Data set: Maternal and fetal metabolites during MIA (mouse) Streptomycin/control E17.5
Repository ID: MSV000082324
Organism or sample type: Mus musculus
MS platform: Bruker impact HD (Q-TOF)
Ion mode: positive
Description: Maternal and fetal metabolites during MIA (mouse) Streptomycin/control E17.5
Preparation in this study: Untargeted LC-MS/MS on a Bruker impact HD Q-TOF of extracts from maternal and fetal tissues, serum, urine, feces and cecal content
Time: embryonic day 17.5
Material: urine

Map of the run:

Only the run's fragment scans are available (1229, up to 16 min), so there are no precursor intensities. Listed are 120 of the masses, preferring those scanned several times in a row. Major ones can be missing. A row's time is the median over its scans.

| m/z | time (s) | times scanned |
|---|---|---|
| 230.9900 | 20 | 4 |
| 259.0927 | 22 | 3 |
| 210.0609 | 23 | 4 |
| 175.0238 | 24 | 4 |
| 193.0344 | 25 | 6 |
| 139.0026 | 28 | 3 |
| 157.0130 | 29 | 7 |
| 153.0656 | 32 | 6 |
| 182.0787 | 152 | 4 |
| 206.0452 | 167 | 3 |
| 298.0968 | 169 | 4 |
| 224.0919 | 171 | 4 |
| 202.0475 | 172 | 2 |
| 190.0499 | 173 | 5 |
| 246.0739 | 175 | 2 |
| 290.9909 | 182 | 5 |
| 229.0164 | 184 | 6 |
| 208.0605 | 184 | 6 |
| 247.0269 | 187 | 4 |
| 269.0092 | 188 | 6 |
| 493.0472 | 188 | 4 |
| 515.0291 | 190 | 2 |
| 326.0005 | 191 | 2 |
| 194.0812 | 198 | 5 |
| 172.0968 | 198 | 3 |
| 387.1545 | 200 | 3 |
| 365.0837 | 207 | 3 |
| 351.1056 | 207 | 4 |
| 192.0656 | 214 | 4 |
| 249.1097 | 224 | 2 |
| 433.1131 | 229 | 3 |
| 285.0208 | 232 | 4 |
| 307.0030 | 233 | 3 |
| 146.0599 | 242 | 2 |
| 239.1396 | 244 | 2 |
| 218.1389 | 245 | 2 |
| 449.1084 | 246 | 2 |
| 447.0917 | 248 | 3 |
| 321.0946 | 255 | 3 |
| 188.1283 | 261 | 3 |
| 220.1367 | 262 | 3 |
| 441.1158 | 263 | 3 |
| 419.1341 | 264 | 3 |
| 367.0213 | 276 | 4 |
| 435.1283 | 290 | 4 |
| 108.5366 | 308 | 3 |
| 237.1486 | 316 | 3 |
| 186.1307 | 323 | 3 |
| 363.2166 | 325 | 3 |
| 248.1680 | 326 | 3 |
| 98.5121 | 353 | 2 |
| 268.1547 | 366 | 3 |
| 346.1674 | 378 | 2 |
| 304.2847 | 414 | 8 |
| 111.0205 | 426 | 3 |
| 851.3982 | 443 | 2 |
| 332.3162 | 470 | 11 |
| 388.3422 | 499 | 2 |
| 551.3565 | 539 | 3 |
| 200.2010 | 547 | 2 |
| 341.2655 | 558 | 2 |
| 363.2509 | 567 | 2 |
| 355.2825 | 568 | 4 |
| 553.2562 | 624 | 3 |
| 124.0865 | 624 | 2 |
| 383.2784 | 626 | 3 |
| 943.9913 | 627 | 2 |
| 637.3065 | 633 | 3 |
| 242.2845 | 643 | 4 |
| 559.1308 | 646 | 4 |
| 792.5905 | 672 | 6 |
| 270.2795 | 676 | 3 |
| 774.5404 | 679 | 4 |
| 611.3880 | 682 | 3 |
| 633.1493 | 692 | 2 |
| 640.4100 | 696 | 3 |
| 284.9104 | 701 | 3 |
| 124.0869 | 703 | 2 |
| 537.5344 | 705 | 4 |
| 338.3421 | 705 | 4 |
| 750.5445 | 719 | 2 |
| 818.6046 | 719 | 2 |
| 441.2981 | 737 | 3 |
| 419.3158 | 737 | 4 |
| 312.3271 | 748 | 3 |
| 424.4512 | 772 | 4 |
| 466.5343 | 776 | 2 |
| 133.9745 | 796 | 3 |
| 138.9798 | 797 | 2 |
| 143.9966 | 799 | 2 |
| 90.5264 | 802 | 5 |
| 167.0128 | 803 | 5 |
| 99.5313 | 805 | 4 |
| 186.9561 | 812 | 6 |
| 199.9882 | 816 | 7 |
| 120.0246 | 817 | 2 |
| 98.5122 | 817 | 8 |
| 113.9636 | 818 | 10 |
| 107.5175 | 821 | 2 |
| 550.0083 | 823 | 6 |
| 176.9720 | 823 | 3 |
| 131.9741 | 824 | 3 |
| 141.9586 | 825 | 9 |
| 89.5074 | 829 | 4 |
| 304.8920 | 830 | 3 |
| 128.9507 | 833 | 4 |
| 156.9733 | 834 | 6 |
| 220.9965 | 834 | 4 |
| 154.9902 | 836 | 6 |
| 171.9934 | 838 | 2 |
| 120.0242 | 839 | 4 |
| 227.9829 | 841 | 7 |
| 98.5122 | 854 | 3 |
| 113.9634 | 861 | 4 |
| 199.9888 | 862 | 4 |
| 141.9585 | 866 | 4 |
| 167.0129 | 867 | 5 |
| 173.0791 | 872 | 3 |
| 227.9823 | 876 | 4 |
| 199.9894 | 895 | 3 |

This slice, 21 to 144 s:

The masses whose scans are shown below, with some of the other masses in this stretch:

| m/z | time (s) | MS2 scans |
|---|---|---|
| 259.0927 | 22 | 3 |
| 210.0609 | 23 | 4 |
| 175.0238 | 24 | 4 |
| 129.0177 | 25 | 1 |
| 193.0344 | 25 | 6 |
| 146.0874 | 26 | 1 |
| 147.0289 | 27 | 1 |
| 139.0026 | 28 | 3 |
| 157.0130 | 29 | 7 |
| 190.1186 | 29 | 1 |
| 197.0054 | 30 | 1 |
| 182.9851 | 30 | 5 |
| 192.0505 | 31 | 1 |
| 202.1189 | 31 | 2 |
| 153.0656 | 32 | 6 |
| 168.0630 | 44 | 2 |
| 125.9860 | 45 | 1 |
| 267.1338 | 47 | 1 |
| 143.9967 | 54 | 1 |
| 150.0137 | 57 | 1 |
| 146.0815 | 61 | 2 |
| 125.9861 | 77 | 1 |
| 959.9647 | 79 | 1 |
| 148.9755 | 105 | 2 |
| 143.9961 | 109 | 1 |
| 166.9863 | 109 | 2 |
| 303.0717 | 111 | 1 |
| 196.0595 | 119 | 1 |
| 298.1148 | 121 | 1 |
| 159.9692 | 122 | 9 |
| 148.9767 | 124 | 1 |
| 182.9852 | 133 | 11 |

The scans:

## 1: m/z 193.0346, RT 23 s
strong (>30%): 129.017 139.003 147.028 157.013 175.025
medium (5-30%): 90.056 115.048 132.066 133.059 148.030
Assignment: The ion is C6H9O7+. Confidence 0.98. Class: Carboxylic acids and derivatives. A better scan would help confirm this.
Peak formulas, by exact mass:
- 147.028 C5H7O5+ (loss of CH2O2)
- 157.013 C6H5O5+ (loss of 2 H2O)
- 175.025 C6H7O6+ (loss of H2O)

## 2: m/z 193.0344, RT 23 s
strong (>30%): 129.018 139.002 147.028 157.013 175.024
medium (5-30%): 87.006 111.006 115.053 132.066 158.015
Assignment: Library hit: Citric acid; C6H8O7; [M+H]+; O=C(O)CC(O)(CC(=O)O)C(=O)O. (Organic acids and derivatives / Carboxylic acids and derivatives).
Peak formulas, by exact mass:
- 129.018 C5H5O4+ (loss of CH2O2 + H2O)
- 147.028 C5H7O5+ (loss of CH2O2)
- 157.013 C6H5O5+ (loss of 2 H2O)
- 175.024 C6H7O6+ (loss of H2O)

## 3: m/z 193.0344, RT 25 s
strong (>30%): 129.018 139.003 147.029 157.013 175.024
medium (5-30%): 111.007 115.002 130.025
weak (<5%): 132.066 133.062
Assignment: [M+H]+, C6H8O7, O=C(O)CC(O)(CC(=O)O)C(=O)O, Citric acid [level 2]. Class: Organic acids and derivatives / Carboxylic acids and derivatives.
Peak formulas, by exact mass:
- 111.007 C5H3O3+
- 129.018 C5H5O4+ (loss of CH2O2 + H2O)
- 147.029 C5H7O5+ (loss of CH2O2)
- 157.013 C6H5O5+ (loss of 2 H2O)
- 175.024 C6H7O6+ (loss of H2O)

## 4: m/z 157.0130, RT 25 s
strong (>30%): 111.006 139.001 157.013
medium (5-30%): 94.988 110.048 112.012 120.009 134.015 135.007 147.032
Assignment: Elutes with scan 2, and the two masses fit one molecule, C6H8O7, as [M+H]+ there and [M+H-2H2O]+ here. So this ion is probably C6H5O5+.

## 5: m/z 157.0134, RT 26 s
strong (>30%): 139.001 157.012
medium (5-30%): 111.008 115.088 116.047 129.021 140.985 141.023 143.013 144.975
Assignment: Elutes with scan 2, and together they fit one molecule, C6H8O7, as [M+H]+ there and [M+H-2H2O]+ here. That would make the ion C6H5O5+.

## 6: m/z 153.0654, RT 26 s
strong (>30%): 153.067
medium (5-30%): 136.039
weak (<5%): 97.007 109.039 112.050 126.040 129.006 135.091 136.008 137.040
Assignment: The ion is C7H9N2O2+.

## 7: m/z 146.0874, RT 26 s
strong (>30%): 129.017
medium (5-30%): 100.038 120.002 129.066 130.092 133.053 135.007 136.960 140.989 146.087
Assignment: No formula scored well. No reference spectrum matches.

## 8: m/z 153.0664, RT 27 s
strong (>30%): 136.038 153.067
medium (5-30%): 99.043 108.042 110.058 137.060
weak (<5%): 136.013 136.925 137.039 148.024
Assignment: Ion C7H9N2O2+, likely [M+H]+ of C7H8N2O2; structure open.

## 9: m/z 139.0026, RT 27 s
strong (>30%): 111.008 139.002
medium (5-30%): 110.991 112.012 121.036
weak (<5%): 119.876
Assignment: Ion C6H3O4+, likely [M+H]+ of C6H2O4; structure open. Confidence 0.72.
Peak formulas, by exact mass:
- 111.008 C5H3O3+ (loss of CO)
- 139.002 precursor

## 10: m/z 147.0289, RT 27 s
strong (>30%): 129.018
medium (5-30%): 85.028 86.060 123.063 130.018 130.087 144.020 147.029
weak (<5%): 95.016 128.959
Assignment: Ion C5H7O5+, likely [M+H]+ of C5H6O5; structure open. A better scan would help confirm this. Confidence 0.81.
Peak formulas, by exact mass:
- 85.028 C4H5O2+ (loss of CH2O3)
- 129.018 C5H5O4+ (loss of H2O)
- 147.029 precursor

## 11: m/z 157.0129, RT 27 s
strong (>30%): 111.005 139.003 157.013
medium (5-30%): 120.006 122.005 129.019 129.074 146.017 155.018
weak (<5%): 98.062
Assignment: Appears at about the same time as scan 2, and together they fit one molecule, C6H8O7, as [M+H]+ there and [M+H-2H2O]+ here. That would make the ion C6H5O5+.
Peak formulas, by exact mass:
- 129.019 C5H5O4+ (loss of CO)
- 157.013 precursor

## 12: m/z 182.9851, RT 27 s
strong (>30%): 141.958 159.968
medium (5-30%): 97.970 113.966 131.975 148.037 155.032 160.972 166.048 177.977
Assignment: Likely inorganic or metal-containing ion. Confidence 0.80.

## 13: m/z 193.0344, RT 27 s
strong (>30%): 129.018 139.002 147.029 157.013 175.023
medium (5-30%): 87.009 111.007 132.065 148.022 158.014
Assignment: Formula C6H8O7, ion [M+H]+. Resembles Citric acid (C(=O)(O)C(O)(CC(=O)O)CC(=O)O) but not peak for peak; possibly an isomer. Class: Carboxylic acids and derivatives.
Peak formulas, by exact mass:
- 111.007 C5H3O3+
- 129.018 C5H5O4+ (loss of CH2O2 + H2O)
- 147.029 C5H7O5+ (loss of CH2O2)
- 157.013 C6H5O5+ (loss of 2 H2O)
- 175.023 C6H7O6+ (loss of H2O)

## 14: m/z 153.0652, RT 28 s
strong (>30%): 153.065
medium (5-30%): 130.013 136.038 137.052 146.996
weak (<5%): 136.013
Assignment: The ion is C7H9N2O2+. A better scan would help confirm this.

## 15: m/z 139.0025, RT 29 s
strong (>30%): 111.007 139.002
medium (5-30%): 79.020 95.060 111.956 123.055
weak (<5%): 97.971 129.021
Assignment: Best ion formula, uncertain: C6H3O4+. A better scan would help confirm this. Confidence 0.88.
Peak formulas, by exact mass:
- 111.007 C5H3O3+ (loss of CO)
- 139.002 precursor

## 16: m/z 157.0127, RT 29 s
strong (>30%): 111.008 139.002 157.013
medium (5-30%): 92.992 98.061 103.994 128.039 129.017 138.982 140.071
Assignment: Appears at about the same time as scan 2, and the two masses fit one molecule, C6H8O7, as [M+H]+ there and [M+H-2H2O]+ here. The ion is then C6H5O5+.
Peak formulas, by exact mass:
- 111.008 C5H3O3+ (loss of CH2O2)
- 157.013 precursor

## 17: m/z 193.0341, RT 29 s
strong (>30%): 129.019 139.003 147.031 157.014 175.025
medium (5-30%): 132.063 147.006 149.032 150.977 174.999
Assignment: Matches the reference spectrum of Citric acid. Formula C6H8O7, ion [M+H]+, structure O=C(O)CC(O)(CC(=O)O)C(=O)O. Class: Organic acids and derivatives / Carboxylic acids and derivatives.
Peak formulas, by exact mass:
- 129.019 C5H5O4+ (loss of CH2O2 + H2O)
- 157.014 C6H5O5+ (loss of 2 H2O)
- 175.025 C6H7O6+ (loss of H2O)

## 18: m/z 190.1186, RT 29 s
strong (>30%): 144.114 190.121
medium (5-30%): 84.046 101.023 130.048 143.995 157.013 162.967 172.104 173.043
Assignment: Best ion formula, uncertain: C7H16N3O3+. The call may need more than this one scan.

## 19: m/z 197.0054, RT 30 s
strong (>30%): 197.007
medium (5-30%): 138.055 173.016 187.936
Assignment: The ion is C6H6NaO6+. Another ion of the same compound would help confirm this.

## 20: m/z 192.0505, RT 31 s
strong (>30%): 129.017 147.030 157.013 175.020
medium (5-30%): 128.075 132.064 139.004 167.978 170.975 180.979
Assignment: The ion is C6H10NO6+.

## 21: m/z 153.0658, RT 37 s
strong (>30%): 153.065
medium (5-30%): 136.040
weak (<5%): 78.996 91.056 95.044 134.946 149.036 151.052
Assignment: Tentatively N1-Methyl-4-pyridone-3-carboxamide, Cn1ccc(=O)c(C(N)=O)c1 (C7H8N2O2, [M+H]+).

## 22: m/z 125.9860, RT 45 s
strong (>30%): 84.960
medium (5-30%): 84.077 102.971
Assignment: Likely inorganic or metal-containing ion. Confidence 0.80.

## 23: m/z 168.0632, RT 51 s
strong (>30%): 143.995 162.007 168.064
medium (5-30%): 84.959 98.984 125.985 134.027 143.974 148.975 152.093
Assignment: The ion is C6H11NNaO3+. Another ion of the same compound would help confirm this.

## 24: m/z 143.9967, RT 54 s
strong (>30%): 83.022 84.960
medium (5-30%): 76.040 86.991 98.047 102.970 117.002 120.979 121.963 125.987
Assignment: Likely inorganic or metal-containing ion. Confidence 0.80.

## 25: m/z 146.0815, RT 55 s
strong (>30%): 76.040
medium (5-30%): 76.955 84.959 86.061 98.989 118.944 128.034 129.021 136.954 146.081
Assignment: Ion C6H12NO3+, likely [M+H]+ of C6H11NO3; structure open. Confidence 0.99.
Candidates for C6H11NO3 [M+H]+, with the chance of each:
- 26% N-Isobutyrylglycine, CC(C)C(=O)NCC(=O)O
- 74% not listed
Peak formulas, by exact mass:
- 76.040 C2H6NO2+ (loss of C4H6O)
- 86.061 C4H8NO+ (loss of C2H4O2)
- 146.081 precursor

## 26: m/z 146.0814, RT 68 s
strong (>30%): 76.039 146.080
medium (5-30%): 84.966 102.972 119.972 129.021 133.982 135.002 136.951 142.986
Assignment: Ion C6H12NO3+, likely [M+H]+ of C6H11NO3; structure open.

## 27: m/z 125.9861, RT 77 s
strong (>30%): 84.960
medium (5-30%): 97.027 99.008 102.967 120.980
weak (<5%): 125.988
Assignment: Reads as calcium adduct ion (CaC3H4NO2+). A better scan would help confirm this. Confidence 0.70.

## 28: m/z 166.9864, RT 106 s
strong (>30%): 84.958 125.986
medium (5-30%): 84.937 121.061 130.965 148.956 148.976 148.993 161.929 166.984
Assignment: Likely inorganic or metal-containing ion. Confidence 0.80.

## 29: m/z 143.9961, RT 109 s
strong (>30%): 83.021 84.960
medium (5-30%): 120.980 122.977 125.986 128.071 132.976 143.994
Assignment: Likely inorganic or metal-containing ion. Confidence 0.80.

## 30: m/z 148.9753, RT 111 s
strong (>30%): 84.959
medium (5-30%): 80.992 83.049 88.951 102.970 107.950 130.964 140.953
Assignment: Reads as iron adduct ion (FeC2H7NO3+). Confidence 0.96.

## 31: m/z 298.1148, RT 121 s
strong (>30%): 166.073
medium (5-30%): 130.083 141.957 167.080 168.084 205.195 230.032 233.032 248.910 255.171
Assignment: Best ion formula, uncertain: C11H16N5O5+. Confidence 0.71. Class: Purine nucleosides.
Peak formulas, by exact mass:
- 166.073 C6H8N5O+ (loss of C5H8O4)

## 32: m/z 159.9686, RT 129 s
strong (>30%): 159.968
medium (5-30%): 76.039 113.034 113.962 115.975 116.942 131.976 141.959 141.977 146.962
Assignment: Likely inorganic or metal-containing ion. A better scan would help confirm this. Confidence 0.78.

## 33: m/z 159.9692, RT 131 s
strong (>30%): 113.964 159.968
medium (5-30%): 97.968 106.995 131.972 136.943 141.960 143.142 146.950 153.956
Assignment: Likely inorganic or metal-containing ion. A better scan would help confirm this. Confidence 0.76.

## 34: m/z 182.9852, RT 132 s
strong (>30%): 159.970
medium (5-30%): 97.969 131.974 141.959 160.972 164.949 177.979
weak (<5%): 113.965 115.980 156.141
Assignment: Likely inorganic or metal-containing ion. Confidence 0.80.

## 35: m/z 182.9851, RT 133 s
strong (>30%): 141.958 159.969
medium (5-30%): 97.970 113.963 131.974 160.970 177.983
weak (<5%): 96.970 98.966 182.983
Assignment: Likely inorganic or metal-containing ion. Confidence 0.80.

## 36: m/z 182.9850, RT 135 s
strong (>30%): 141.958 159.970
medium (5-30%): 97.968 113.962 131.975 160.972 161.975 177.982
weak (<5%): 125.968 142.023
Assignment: Likely inorganic or metal-containing ion. Confidence 0.80.

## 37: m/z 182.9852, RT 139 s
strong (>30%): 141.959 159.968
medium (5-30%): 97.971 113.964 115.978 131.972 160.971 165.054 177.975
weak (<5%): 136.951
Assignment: Likely inorganic or metal-containing ion. Confidence 0.80.

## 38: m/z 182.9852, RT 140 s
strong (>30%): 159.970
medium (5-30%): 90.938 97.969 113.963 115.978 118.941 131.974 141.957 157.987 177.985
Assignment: Likely inorganic or metal-containing ion. Confidence 0.80.

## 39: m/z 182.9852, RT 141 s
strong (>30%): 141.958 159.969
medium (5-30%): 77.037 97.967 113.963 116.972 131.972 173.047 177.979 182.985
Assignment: Likely inorganic or metal-containing ion. Confidence 0.80.

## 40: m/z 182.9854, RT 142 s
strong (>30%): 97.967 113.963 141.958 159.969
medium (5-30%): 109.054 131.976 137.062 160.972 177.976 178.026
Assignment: Likely inorganic or metal-containing ion. Confidence 0.80.

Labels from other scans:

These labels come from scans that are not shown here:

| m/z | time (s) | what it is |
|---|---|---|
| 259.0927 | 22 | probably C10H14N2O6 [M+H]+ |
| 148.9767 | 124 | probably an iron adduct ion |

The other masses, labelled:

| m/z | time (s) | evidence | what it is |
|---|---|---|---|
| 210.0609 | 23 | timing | probably [M+NH4]+ of the molecule that gives 193.0344 (putatively Citric acid) |
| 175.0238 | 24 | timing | probably [M+H-H2O]+ of the molecule that gives 193.0344 (putatively Citric acid) |
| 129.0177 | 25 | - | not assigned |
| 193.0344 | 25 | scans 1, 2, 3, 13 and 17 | putatively Citric acid, C6H8O7 [M+H]+ |
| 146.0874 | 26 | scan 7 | not assigned |
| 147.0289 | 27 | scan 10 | probably C5H6O5 [M+H]+ |
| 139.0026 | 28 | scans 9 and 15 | probably C6H2O4 [M+H]+ |
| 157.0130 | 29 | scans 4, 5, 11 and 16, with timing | probably [M+H-2H2O]+ of the molecule that gives 193.0344 (putatively Citric acid) |
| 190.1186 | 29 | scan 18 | tentatively C7H16N3O3+ |
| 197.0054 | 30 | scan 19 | probably C6H6NaO6+ |
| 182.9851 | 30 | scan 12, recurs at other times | probably an inorganic or metal-containing ion (perhaps background, or a peak's tail) |
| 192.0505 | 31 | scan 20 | probably C6H10NO6+ |
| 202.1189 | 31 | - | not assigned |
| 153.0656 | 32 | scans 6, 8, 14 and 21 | tentatively N1-Methyl-4-pyridone-3-carboxamide, C7H8N2O2 [M+H]+ |
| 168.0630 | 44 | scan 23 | probably C6H11NNaO3+ |
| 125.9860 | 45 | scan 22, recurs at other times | probably an inorganic or metal-containing ion (perhaps background, or a peak's tail) |
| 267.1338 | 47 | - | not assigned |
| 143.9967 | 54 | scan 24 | probably an inorganic or metal-containing ion |
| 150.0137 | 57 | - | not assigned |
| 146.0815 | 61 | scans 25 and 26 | probably C6H11NO3 [M+H]+ |
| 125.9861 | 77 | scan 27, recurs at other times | probably a calcium adduct ion (perhaps background, or a peak's tail) |
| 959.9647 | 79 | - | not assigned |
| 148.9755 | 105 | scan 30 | probably an iron adduct ion |
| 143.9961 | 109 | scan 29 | probably an inorganic or metal-containing ion |
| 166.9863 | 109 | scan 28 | probably an inorganic or metal-containing ion |
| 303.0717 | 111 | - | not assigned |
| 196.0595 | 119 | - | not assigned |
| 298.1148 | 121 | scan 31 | tentatively C11H16N5O5+ |
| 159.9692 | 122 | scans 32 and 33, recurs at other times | probably an inorganic or metal-containing ion (perhaps background, or a peak's tail) |
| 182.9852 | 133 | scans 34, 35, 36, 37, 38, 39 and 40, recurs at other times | probably an inorganic or metal-containing ion (perhaps background, or a peak's tail) |

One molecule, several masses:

- At 25 s, 4 masses probably come from one molecule, putatively Citric acid (C6H8O7): 193.0344 [M+H]+, 210.0609 [M+NH4]+, 175.0238 [M+H-H2O]+ and 157.0130 [M+H-2H2O]+.